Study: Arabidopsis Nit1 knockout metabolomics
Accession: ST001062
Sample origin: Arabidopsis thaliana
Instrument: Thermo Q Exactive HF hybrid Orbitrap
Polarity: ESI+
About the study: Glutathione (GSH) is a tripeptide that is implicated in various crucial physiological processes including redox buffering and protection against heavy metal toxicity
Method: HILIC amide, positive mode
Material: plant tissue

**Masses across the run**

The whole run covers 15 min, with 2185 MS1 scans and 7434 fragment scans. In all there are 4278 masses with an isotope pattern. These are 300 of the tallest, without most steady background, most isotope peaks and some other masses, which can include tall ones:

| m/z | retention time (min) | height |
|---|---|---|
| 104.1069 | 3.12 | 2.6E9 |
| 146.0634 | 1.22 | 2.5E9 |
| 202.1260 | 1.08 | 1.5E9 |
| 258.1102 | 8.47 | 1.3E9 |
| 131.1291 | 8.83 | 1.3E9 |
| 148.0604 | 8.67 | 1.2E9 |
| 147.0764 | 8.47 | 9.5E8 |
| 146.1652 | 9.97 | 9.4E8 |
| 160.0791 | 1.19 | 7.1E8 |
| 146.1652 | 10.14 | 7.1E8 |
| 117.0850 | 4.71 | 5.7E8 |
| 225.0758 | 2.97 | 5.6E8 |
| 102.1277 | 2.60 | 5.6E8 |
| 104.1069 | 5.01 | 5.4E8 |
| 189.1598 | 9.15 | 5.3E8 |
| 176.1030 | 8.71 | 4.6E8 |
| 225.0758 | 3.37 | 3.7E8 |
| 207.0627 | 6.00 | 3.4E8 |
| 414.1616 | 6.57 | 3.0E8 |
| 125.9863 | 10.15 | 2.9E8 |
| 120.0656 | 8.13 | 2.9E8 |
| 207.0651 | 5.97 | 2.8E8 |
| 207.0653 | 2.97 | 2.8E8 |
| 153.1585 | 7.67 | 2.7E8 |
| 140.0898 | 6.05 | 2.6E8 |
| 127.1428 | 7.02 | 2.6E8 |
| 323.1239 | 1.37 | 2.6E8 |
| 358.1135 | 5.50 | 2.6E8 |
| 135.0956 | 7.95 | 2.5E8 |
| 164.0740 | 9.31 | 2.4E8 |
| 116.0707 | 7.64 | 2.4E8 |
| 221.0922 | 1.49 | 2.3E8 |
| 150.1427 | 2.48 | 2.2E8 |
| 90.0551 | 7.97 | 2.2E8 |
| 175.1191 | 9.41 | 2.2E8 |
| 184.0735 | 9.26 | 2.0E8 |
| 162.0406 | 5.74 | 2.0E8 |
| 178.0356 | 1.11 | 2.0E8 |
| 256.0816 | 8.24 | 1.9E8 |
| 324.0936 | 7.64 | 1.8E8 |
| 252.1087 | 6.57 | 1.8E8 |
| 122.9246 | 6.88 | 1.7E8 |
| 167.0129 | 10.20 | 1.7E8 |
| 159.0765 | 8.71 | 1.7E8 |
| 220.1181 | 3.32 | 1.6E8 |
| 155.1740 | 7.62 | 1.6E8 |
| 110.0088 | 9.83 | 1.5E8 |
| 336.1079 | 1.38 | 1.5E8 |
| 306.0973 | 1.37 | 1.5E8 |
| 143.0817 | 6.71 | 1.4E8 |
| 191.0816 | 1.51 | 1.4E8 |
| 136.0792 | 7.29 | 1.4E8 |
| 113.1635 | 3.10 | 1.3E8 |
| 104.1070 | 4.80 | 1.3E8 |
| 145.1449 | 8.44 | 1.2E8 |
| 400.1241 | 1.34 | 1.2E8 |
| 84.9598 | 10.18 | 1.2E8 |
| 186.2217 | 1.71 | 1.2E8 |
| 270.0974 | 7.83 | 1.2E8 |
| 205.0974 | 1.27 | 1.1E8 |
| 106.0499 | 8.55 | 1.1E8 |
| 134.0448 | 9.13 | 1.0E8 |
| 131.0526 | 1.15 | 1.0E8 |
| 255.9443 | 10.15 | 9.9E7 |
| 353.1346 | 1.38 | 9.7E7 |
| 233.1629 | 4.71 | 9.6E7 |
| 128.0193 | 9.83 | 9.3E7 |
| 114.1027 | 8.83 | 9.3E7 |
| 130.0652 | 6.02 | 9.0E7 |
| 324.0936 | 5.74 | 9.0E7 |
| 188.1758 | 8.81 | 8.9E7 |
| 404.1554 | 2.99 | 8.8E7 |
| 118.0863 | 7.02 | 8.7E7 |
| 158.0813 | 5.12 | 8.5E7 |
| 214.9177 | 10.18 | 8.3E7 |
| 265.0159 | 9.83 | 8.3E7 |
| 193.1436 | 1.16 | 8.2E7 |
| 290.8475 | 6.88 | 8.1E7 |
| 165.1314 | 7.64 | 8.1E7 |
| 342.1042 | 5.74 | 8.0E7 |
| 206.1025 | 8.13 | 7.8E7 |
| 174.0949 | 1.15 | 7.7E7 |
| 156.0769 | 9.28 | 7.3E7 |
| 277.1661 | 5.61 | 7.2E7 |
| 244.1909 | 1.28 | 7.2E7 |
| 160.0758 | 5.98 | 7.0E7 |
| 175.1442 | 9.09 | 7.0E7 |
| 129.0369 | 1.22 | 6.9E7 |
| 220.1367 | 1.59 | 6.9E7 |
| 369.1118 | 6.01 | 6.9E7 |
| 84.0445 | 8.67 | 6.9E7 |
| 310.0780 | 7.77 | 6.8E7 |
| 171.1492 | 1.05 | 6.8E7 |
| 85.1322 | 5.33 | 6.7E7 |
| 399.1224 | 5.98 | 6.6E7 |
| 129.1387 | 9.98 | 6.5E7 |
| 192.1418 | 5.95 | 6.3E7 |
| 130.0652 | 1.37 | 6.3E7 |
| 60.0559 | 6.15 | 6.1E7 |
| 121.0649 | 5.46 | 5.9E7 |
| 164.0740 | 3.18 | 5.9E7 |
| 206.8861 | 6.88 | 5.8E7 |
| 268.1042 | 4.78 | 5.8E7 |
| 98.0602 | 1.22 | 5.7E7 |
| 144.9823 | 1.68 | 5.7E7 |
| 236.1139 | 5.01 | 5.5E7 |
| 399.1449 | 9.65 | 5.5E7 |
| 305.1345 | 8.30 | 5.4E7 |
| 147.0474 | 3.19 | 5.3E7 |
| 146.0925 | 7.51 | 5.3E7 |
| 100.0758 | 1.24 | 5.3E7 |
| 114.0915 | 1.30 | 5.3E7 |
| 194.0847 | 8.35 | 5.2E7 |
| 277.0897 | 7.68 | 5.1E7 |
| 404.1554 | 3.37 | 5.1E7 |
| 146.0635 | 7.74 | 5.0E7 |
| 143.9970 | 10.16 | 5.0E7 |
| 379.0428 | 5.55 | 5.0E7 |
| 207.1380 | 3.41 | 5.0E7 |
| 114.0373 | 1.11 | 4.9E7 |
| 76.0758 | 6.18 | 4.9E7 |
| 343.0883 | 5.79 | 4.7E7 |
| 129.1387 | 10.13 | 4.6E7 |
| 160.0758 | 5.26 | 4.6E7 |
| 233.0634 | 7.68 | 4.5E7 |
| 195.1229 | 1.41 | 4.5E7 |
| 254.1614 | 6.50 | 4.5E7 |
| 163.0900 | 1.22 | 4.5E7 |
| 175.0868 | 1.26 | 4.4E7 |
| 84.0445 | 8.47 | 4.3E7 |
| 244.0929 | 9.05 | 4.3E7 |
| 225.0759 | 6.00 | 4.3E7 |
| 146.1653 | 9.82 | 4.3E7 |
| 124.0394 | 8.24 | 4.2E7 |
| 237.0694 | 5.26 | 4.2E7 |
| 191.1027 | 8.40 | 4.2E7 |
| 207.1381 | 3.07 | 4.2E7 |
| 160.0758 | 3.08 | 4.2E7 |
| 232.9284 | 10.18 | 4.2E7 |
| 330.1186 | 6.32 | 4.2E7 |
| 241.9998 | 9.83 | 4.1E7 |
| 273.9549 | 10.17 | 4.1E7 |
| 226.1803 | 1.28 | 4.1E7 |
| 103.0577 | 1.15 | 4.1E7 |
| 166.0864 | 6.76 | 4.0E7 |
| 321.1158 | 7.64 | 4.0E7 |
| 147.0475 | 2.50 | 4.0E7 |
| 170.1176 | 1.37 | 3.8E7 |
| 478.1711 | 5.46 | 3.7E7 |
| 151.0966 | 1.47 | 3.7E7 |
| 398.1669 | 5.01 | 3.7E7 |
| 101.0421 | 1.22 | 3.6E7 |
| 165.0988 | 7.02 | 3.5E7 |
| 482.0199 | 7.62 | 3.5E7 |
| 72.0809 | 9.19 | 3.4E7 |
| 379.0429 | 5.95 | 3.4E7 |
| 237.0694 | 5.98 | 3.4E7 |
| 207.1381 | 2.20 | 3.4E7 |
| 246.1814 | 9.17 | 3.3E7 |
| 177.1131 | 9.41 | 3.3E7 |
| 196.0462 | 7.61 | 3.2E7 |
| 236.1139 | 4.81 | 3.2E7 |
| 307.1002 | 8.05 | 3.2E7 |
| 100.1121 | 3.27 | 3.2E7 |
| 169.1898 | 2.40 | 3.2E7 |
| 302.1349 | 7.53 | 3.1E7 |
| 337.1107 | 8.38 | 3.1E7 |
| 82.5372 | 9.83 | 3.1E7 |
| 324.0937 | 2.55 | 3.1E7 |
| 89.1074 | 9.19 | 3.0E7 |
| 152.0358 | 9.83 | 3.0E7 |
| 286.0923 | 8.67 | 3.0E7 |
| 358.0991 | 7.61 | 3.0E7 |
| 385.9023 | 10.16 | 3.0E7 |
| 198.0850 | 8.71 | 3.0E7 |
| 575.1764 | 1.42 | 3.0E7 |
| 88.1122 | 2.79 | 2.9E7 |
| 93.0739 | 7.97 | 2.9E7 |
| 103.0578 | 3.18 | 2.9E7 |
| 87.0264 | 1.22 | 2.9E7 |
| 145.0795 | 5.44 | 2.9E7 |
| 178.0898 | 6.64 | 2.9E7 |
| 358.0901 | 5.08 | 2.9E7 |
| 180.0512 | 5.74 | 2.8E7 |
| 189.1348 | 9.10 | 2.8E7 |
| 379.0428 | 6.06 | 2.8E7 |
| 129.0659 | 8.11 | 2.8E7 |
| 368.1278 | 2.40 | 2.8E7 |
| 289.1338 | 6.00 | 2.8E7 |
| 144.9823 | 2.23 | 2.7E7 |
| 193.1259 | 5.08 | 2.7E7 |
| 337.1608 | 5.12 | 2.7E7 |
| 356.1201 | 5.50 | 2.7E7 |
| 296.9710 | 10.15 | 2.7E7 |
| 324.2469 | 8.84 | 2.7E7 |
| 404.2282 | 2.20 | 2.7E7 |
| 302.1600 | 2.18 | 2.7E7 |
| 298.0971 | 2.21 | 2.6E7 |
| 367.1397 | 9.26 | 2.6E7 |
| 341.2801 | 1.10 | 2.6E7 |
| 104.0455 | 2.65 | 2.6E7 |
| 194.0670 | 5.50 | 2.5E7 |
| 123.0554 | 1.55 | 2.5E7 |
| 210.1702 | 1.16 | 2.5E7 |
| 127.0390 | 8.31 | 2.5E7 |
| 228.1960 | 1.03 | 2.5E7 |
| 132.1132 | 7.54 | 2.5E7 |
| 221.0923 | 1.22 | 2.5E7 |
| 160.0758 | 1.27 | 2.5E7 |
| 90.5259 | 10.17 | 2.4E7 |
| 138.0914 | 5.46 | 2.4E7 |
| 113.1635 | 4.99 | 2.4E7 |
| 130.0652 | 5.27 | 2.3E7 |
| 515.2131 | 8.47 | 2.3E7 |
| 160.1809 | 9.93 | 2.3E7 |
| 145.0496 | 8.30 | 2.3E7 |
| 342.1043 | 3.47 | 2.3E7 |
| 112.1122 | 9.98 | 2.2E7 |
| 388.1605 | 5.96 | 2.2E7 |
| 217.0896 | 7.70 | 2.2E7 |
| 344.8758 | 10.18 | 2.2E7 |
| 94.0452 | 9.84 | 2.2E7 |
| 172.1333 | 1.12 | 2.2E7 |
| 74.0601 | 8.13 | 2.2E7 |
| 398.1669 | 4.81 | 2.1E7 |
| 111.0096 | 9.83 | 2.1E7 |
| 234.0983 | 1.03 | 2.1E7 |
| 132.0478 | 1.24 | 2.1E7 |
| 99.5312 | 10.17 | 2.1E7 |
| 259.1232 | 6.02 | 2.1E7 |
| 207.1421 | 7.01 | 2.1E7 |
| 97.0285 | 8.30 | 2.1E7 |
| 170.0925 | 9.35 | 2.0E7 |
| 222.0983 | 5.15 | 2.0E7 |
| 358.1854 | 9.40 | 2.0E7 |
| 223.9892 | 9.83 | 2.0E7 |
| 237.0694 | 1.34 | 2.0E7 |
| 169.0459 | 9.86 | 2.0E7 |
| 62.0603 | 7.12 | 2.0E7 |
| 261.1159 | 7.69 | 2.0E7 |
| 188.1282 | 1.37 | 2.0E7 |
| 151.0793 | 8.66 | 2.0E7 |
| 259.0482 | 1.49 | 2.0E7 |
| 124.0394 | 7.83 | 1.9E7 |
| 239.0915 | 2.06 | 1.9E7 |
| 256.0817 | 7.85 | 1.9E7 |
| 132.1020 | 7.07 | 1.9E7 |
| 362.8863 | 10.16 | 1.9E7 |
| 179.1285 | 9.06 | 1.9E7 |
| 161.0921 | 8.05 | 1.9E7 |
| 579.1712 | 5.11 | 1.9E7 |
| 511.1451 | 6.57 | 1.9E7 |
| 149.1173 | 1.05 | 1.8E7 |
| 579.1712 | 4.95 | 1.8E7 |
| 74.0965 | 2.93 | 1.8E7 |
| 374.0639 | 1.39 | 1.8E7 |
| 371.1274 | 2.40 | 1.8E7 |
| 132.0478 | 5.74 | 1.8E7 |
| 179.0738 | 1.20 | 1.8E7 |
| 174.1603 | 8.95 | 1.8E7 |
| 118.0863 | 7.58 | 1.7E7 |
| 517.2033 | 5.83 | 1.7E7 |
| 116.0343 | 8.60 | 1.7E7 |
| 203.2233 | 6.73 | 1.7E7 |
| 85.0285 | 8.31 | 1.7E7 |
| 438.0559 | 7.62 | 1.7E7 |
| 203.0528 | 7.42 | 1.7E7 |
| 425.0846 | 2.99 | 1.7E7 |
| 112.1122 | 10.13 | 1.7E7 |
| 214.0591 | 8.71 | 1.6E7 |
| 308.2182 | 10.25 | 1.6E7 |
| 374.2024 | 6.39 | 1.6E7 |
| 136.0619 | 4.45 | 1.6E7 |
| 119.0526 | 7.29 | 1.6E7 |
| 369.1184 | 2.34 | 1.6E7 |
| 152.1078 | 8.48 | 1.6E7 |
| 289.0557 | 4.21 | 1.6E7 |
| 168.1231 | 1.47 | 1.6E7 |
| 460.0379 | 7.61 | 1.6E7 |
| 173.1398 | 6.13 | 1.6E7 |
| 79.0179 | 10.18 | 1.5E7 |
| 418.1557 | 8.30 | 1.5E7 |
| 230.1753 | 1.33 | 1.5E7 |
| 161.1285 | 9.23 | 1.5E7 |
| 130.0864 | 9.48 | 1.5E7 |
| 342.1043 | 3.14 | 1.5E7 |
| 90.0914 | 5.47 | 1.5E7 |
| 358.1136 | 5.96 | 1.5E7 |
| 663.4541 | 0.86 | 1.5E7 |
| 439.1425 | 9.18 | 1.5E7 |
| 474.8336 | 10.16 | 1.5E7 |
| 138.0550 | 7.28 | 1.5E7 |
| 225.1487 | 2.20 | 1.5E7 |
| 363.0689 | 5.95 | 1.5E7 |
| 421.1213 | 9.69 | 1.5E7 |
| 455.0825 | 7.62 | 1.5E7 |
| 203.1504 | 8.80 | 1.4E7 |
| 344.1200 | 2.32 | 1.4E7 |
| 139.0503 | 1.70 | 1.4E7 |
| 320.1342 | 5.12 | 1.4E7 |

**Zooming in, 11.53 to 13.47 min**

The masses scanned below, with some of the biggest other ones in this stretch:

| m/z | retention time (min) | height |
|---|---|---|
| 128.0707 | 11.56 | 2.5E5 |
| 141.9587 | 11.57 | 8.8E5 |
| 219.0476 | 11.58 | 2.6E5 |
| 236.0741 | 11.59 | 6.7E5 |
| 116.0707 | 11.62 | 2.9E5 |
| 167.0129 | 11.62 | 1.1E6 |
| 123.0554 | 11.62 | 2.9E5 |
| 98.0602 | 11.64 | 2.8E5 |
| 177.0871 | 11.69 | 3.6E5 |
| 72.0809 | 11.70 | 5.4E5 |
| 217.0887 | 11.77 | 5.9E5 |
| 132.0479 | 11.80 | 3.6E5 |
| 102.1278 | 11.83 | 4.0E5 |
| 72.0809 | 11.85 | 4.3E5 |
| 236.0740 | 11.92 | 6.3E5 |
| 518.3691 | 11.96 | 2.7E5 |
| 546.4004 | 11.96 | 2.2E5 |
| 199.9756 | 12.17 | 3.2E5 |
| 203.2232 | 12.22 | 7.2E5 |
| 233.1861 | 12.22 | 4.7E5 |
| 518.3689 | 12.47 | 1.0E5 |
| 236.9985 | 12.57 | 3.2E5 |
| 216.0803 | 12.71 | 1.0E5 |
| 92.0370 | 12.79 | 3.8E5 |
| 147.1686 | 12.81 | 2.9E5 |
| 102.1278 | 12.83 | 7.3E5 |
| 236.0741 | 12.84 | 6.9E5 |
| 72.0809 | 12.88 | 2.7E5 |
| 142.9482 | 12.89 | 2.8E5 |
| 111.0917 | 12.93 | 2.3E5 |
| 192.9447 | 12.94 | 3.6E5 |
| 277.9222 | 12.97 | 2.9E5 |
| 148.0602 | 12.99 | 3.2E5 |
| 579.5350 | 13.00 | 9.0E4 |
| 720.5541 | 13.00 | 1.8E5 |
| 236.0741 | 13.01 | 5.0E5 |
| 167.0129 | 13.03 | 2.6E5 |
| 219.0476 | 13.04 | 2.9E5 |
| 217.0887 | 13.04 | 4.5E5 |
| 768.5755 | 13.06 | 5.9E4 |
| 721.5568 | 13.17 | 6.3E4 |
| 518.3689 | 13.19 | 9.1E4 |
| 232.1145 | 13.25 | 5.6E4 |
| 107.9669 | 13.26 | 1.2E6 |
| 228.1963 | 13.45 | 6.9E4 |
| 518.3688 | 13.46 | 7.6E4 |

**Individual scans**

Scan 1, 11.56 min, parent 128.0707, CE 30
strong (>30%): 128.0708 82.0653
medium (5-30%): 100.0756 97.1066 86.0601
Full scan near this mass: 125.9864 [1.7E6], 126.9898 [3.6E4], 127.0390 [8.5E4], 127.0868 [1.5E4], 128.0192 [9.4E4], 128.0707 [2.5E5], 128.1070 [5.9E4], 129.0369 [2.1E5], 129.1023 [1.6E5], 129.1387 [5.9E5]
C6H10NO2+; most likely C6H9NO2 as [M+H]+. No structure assigned.
Assigned peaks:
82.0653: C5H8N+
86.0601: C4H8NO+
100.0756: C5H10NO+
128.0708: C6H10NO2+ (precursor)

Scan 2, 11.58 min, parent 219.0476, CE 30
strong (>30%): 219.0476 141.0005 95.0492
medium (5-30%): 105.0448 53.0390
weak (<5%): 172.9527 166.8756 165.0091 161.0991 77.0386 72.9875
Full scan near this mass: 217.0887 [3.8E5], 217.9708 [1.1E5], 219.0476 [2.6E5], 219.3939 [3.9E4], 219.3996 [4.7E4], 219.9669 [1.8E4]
Likely Diphenylsulfone, O=S(=O)(c1ccccc1)c1ccccc1 (C12H10O2S, [M+H]+).
Assigned peaks:
53.0390: C4H5+
95.0492: C6H7O+
141.0005: C6H5O2S+ (piece *S(=O)(=O)c1ccccc1)
219.0476: C12H11O2S+ (precursor)
Possible structures for C12H10O2S [M+H]+ (probability):
Diphenylsulfone, O=S(=O)(c1ccccc1)c1ccccc1 0.90
something else 0.10

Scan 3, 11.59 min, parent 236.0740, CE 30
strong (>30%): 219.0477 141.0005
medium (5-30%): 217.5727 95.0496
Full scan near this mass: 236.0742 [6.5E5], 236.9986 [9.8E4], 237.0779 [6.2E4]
Best structure, with high confidence: Diphenylsulfone, O=S(=O)(c1ccccc1)c1ccccc1 (C12H10O2S, [M+NH4]+).
Assigned peaks:
95.0496: C6H7O+
141.0005: C6H5O2S+ (piece *S(=O)(=O)c1ccccc1)
219.0477: C12H11O2S+
Possible structures for C12H10O2S [M+NH4]+ (probability):
Diphenylsulfone, O=S(=O)(c1ccccc1)c1ccccc1 0.95
something else 0.05

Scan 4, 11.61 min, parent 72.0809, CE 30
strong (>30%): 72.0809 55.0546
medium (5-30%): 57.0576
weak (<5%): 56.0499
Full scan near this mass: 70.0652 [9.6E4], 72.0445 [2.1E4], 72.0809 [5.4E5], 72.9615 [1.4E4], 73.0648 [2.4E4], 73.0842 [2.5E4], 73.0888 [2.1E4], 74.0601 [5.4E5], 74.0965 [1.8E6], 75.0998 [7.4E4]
Tentative composition C4H10N+. Possibly formed in the source.
Assigned peaks:
55.0546: C4H7+
72.0809: C4H10N+ (precursor)

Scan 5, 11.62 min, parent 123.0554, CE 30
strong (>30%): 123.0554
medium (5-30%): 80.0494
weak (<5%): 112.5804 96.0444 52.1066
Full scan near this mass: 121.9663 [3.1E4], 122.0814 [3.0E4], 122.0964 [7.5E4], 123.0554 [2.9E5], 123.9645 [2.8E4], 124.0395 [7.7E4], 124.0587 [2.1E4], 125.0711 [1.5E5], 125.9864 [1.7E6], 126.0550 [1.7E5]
Best structure, with high confidence: Nicotinamide, NC(=O)c1cccnc1 (C6H6N2O, [M+H]+). Likely class: Pyridines and derivatives.
Assigned peaks:
80.0494: C5H6N+
96.0444: C5H6NO+
123.0554: C6H7N2O+ (precursor)
Possible structures for C6H6N2O [M+H]+ (probability):
Nicotinamide, NC(=O)c1cccnc1 0.91
something else 0.09

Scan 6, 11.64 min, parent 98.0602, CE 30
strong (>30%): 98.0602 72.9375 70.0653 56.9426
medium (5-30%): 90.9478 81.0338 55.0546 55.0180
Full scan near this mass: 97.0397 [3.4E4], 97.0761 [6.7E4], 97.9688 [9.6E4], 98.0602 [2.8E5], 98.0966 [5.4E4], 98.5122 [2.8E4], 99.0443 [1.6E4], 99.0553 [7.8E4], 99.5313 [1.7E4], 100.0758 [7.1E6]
Composition C5H8NO+; not identified further. Another ion of the same compound would help confirm this.

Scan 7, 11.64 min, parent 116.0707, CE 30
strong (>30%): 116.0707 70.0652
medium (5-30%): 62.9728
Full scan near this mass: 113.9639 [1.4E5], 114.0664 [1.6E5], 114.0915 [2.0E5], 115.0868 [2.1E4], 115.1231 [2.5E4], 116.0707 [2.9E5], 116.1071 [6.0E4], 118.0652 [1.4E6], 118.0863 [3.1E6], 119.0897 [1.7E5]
Best structure, with high confidence: Proline, O=C(O)C1CCCN1 (C5H9NO2, [M+H]+). A better scan would help confirm this.
Assigned peaks:
70.0652: C4H8N+ pyrrolinium (proline/pyrrolidine immonium)
116.0707: C5H10NO2+ (precursor)
Possible structures for C5H9NO2 [M+H]+ (probability):
Proline, O=C(O)C1CCCN1 0.90
something else 0.10

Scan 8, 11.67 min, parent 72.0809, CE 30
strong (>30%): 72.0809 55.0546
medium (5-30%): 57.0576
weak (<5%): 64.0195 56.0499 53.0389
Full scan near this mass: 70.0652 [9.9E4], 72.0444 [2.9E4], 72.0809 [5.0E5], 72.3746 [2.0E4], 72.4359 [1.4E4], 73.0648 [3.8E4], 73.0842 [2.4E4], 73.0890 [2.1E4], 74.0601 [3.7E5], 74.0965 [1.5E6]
Composition C4H10N+; not identified further. Possibly formed in the source.
Assigned peaks:
55.0546: C4H7+
72.0809: C4H10N+ (precursor)

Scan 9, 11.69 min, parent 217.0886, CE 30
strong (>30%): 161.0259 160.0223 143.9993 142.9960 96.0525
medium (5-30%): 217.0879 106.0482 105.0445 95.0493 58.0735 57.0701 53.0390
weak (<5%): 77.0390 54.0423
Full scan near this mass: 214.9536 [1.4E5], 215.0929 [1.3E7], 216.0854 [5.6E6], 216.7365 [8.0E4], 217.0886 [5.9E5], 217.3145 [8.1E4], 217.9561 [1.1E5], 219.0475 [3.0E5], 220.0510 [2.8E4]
Likely magnesium adduct ion: MgC4H16N3O4Na+.

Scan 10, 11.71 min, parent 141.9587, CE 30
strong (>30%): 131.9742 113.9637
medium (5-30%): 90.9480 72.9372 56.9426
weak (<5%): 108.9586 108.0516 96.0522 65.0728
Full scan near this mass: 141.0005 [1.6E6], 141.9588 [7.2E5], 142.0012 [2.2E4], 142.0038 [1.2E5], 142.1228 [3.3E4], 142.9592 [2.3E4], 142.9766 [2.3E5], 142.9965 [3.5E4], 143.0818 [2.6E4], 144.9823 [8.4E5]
Reads as inorganic or metal-containing ion.

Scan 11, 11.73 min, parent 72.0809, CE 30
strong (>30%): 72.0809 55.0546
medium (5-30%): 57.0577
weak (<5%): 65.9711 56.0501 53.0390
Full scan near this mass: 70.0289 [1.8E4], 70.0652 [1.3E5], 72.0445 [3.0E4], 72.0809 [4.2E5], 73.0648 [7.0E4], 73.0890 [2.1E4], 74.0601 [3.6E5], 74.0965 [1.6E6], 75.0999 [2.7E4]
Composition C4H10N+; not identified further. Possibly formed in the source.
Assigned peaks:
55.0546: C4H7+
72.0809: C4H10N+ (precursor)

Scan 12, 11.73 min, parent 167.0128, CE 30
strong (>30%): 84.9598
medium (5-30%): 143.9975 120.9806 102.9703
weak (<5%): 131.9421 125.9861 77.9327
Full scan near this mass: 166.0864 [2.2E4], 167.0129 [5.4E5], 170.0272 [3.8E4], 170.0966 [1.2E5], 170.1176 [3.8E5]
Reads as inorganic or metal-containing ion.

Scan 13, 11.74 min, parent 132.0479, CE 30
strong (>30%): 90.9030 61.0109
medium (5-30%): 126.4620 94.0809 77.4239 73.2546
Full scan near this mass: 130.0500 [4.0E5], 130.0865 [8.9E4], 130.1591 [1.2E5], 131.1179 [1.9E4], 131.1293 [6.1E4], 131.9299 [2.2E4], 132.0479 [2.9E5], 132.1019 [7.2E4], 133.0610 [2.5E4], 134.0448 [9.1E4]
Tentative composition C5H10NOS+. Some main peaks are unassigned, so the spectrum may be mixed.

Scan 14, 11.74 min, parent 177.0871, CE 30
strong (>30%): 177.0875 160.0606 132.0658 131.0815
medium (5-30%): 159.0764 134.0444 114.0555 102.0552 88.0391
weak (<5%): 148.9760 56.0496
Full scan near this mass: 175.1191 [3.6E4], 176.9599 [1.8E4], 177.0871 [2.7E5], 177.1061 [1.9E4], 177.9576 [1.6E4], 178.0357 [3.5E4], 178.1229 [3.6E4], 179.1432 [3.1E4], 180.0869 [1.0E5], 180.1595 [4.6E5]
Likely 2-[2-aminoethyl(carboxymethyl)amino]acetic acid, NCCN(CC(=O)O)CC(=O)O (C6H12N2O4, [M+H]+). Likely class: Carboxylic acids and derivatives.
Assigned peaks:
56.0496: C3H6N+
88.0391: C3H6NO2+
102.0552: C4H8NO2+
114.0555: C5H8NO2+
131.0815: C5H11N2O2+
132.0658: C5H10NO3+
134.0444: C4H8NO4+
159.0764: C6H11N2O3+
160.0606: C6H10NO4+
177.0875: C6H13N2O4+ (precursor)
Possible structures for C6H12N2O4 [M+H]+ (probability):
2-[2-aminoethyl(carboxymethyl)amino]acetic acid, NCCN(CC(=O)O)CC(=O)O 0.71
Ethylenediaminediacetic acid, O=C(O)CNCCNCC(=O)O 0.04
something else 0.25

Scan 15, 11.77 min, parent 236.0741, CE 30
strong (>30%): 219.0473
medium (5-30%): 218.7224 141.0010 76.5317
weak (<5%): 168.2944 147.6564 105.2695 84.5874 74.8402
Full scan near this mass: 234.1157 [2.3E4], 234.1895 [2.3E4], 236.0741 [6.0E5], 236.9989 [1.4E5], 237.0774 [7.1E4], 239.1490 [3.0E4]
Best structure, with high confidence: Diphenylsulfone, O=S(=O)(c1ccccc1)c1ccccc1 (C12H10O2S, [M+NH4]+). Likely class: Benzene and substituted derivatives.
Assigned peaks:
141.0010: C6H5O2S+ (piece *S(=O)(=O)c1ccccc1)
219.0473: C12H11O2S+
Possible structures for C12H10O2S [M+NH4]+ (probability):
Diphenylsulfone, O=S(=O)(c1ccccc1)c1ccccc1 0.95
something else 0.05

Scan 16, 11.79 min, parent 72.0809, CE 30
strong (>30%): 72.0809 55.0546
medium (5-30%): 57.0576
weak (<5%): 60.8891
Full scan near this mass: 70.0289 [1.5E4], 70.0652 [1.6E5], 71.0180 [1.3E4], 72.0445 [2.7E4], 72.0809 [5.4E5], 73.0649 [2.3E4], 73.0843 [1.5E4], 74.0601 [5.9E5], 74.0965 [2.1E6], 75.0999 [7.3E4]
Composition C4H10N+; not identified further. Possibly formed in the source.
Assigned peaks:
55.0546: C4H7+
72.0809: C4H10N+ (precursor)

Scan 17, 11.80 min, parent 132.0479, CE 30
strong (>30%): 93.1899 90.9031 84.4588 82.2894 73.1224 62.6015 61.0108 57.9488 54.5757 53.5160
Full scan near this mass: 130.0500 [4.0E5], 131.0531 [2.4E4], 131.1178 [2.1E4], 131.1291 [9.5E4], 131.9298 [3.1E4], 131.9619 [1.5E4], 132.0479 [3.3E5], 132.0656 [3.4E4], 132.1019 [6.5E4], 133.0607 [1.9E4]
Tentative composition C5H10NOS+. Some main peaks are unassigned, so the spectrum may be mixed.

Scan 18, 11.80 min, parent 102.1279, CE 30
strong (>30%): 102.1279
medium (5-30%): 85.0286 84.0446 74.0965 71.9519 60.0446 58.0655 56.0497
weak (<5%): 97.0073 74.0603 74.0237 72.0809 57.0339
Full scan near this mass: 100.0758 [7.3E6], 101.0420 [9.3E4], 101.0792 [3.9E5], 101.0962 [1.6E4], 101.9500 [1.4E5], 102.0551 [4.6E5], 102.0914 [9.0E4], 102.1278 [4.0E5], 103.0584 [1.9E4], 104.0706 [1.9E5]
Composition C6H16N+; not identified further. The spectrum may be mixed.

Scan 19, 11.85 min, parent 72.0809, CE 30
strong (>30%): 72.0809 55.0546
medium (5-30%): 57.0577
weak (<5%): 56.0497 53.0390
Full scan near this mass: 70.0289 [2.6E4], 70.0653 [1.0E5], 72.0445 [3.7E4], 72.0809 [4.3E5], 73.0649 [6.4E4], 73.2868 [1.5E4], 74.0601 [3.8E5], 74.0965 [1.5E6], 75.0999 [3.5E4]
Composition C4H10N+; not identified further. Possibly formed in the source.
Assigned peaks:
55.0546: C4H7+
72.0809: C4H10N+ (precursor)

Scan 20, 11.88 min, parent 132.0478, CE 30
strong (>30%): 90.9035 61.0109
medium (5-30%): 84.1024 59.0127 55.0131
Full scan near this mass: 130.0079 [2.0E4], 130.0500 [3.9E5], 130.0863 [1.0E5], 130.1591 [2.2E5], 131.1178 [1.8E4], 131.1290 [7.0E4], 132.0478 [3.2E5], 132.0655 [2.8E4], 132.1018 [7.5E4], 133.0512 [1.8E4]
Tentative composition C5H10NOS+. Some main peaks are unassigned, so the spectrum may be mixed.

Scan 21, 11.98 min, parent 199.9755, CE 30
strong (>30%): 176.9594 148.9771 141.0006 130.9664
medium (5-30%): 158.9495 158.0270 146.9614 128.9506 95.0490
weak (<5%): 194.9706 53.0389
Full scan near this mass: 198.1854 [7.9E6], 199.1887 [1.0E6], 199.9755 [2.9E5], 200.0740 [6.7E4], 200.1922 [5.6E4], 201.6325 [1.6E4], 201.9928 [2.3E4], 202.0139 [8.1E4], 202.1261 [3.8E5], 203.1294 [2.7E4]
Reads as inorganic or metal-containing ion.

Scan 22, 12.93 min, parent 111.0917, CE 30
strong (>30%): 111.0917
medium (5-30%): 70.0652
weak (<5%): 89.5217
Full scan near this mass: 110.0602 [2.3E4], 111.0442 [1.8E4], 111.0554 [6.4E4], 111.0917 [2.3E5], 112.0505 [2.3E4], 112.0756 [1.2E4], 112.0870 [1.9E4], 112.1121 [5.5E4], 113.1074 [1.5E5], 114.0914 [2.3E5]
Composition C6H11N2+; not identified further. A better scan would help confirm this.
Assigned peaks:
70.0652: C4H8N+
111.0917: C6H11N2+ (precursor)

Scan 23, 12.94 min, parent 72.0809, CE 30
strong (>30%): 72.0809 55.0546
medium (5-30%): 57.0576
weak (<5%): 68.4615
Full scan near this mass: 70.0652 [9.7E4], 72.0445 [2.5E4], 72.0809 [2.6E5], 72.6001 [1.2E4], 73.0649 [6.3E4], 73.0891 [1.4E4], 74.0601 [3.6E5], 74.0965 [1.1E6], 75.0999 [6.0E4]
Composition C4H10N+; not identified further. Possibly formed in the source.
Assigned peaks:
55.0546: C4H7+
72.0809: C4H10N+ (precursor)

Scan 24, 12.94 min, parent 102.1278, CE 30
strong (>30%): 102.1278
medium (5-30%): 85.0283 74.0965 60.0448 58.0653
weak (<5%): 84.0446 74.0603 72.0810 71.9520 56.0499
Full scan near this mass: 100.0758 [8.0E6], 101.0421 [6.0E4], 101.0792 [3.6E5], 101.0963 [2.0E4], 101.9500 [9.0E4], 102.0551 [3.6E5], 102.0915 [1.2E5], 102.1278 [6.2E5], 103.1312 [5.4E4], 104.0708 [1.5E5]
[M+H]+ of C6H15N; best candidate, uncertain: Triethylamine, CCN(CC)CC.
Assigned peaks:
58.0653: C3H8N+
72.0810: C4H10N+
74.0965: C4H12N+
102.1278: C6H16N+ (precursor)
Possible structures for C6H15N [M+H]+ (probability):
Triethylamine, CCN(CC)CC 0.69
hexylamine, CCCCCCN 0.05
something else 0.26

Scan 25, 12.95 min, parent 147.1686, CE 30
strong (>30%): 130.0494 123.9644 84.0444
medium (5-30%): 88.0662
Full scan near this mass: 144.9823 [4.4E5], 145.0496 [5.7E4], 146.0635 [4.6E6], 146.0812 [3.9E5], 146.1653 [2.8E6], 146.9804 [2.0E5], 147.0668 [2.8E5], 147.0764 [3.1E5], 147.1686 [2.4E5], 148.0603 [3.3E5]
Composition C7H20N3+; not identified further. What was isolated is the M+1 isotope of that ion. The spectrum may be mixed.

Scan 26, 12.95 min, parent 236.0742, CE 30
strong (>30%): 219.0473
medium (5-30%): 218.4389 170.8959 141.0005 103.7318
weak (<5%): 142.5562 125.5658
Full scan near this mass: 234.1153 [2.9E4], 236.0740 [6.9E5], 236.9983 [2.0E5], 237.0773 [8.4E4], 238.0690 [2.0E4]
Composition C12H14NO2S+; not identified further.
Assigned peaks:
141.0005: C6H5O2S+
219.0473: C12H11O2S+

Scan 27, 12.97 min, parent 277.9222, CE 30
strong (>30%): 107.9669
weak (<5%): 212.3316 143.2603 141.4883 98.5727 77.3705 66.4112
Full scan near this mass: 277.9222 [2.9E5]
Likely salt cluster ion: N3O9Na4+. A better scan would help confirm this.

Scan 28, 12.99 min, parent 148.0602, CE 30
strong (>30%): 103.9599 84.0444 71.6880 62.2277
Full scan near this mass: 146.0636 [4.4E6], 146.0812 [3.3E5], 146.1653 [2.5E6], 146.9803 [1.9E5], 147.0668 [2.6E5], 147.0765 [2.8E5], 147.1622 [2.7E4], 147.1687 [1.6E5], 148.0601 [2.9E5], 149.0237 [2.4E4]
Composition C5H10NO4+; not identified further. A better scan would help confirm this. Some main peaks are unassigned, so the spectrum may be mixed.

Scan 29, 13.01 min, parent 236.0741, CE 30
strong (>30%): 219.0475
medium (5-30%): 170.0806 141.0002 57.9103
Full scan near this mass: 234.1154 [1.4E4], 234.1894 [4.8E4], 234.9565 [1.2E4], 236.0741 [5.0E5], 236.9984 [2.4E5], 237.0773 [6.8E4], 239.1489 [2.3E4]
Tentative composition C12H14NO2S+.
Assigned peaks:
141.0002: C6H5O2S+
219.0475: C12H11O2S+

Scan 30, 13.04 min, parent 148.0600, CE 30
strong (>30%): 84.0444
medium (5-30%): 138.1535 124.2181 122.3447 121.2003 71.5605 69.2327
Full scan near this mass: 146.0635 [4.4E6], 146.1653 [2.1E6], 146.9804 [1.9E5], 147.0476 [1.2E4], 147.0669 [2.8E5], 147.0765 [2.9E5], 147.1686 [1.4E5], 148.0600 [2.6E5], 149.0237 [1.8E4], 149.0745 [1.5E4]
Composition C5H10NO4+; not identified further. A better scan would help confirm this. Some main peaks are unassigned, so the spectrum may be mixed.

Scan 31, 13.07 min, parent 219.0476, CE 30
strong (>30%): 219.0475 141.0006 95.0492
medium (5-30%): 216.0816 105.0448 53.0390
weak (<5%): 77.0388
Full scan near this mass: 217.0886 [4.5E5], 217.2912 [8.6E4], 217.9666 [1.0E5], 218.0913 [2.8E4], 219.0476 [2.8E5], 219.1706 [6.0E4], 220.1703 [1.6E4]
Likely Diphenylsulfone, O=S(=O)(c1ccccc1)c1ccccc1 (C12H10O2S, [M+H]+).
Assigned peaks:
53.0390: C4H5+
95.0492: C6H7O+
141.0006: C6H5O2S+ (piece *S(=O)(=O)c1ccccc1)
219.0475: C12H11O2S+ (precursor)
Possible structures for C12H10O2S [M+H]+ (probability):
Diphenylsulfone, O=S(=O)(c1ccccc1)c1ccccc1 0.90
something else 0.10

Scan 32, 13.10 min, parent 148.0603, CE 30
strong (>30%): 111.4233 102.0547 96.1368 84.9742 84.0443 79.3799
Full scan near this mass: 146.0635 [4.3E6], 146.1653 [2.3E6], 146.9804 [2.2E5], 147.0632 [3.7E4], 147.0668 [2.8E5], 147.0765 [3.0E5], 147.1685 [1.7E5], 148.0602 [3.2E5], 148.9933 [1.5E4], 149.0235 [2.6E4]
Composition C5H10NO4+; not identified further. Some main peaks are unassigned, so the spectrum may be mixed.

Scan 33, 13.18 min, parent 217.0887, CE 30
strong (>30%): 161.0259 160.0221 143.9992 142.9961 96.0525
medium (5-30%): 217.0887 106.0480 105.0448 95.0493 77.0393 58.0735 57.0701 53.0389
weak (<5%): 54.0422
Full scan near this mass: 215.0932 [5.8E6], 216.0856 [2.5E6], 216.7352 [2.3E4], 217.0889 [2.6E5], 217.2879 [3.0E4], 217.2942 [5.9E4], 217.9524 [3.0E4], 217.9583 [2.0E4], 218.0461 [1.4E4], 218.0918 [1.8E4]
Likely magnesium adduct ion: MgC4H16N3O4Na+.

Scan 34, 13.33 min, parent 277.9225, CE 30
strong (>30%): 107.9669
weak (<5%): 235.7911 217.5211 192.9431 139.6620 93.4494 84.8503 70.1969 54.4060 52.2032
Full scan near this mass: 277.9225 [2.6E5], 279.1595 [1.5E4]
Likely salt cluster ion: N3O9Na4+. A better scan would help confirm this.

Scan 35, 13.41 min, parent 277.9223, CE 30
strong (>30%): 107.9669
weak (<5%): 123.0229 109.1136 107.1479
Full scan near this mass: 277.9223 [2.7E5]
Likely salt cluster ion: N3O9Na4+. A better scan would help confirm this.

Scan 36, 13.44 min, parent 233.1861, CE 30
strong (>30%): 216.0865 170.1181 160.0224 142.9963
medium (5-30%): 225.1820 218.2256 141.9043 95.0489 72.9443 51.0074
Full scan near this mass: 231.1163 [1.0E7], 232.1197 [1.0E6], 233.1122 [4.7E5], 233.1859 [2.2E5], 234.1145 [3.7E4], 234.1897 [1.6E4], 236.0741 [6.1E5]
Tentative composition C11H25N2O3+. Some main peaks are unassigned, so the spectrum may be mixed. The spectrum may be mixed.

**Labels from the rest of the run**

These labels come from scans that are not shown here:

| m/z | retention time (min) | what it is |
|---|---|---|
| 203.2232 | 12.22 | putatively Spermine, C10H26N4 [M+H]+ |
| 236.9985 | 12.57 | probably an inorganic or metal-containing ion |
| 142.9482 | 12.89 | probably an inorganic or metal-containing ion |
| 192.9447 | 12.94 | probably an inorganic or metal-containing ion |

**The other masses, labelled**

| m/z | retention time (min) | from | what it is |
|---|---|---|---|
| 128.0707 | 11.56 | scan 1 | probably C6H9NO2 [M+H]+ |
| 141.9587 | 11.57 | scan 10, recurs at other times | probably an inorganic or metal-containing ion (perhaps background, or a peak's tail) |
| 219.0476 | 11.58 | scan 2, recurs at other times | likely Diphenylsulfone, C12H10O2S [M+H]+, usually a lab contaminant (perhaps background, or a peak's tail) |
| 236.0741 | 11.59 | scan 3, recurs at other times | Diphenylsulfone, C12H10O2S [M+NH4]+, usually a lab contaminant (perhaps background, or a peak's tail) |
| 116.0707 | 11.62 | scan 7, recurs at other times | likely Proline, C5H9NO2 [M+H]+ (perhaps background, or a peak's tail) |
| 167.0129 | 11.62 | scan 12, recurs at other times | probably an inorganic or metal-containing ion (perhaps background, or a peak's tail) |
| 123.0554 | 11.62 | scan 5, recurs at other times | Nicotinamide, C6H6N2O [M+H]+ (perhaps background, or a peak's tail) |
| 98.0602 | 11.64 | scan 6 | probably C5H8NO+ |
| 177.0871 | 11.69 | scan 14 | likely 2-[2-aminoethyl(carboxymethyl)amino]acetic acid, C6H12N2O4 [M+H]+, usually a lab contaminant |
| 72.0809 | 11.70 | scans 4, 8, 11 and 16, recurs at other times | tentatively C4H10N+ (perhaps background, or a peak's tail) |
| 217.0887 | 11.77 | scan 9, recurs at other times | probably a magnesium adduct ion (perhaps background, or a peak's tail) |
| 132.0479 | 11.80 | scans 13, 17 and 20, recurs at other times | tentatively C5H10NOS+ (the spectrum may be mixed) (perhaps background, or a peak's tail) |
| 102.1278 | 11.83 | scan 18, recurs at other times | probably C6H16N+ (the spectrum may be mixed) (perhaps background, or a peak's tail) |
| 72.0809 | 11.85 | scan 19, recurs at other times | C4H10N+ (perhaps background, or a peak's tail) |
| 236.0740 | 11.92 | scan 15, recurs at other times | Diphenylsulfone, C12H10O2S [M+NH4]+, usually a lab contaminant (perhaps background, or a peak's tail) |
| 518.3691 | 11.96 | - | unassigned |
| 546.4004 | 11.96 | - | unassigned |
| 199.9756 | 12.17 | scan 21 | probably an inorganic or metal-containing ion |
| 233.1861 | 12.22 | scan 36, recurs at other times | tentatively C11H25N2O3+ (the spectrum may be mixed) (perhaps background, or a peak's tail) |
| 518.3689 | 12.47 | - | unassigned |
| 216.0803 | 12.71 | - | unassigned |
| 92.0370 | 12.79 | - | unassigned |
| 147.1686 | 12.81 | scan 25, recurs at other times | perhaps an isotope peak of C7H20N3+ (perhaps background, or a peak's tail) |
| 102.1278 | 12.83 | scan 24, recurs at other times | tentatively Triethylamine, C6H15N [M+H]+, usually a lab contaminant (perhaps background, or a peak's tail) |
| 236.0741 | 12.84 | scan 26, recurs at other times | C12H14NO2S+ (perhaps background, or a peak's tail) |
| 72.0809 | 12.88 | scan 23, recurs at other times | C4H10N+ (perhaps background, or a peak's tail) |
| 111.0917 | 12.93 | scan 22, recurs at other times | probably C6H11N2+ (perhaps background, or a peak's tail) |
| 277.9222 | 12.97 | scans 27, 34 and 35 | probably a salt cluster ion |
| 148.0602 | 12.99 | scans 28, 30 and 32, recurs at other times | probably C5H10NO4+ (the spectrum may be mixed) (perhaps background, or a peak's tail) |
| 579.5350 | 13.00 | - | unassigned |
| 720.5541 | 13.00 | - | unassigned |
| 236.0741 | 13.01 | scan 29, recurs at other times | tentatively C12H14NO2S+ (perhaps background, or a peak's tail) |
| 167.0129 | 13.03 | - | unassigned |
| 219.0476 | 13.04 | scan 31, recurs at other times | likely Diphenylsulfone, C12H10O2S [M+H]+, usually a lab contaminant (perhaps background, or a peak's tail) |
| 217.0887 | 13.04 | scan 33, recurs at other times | probably a magnesium adduct ion (perhaps background, or a peak's tail) |
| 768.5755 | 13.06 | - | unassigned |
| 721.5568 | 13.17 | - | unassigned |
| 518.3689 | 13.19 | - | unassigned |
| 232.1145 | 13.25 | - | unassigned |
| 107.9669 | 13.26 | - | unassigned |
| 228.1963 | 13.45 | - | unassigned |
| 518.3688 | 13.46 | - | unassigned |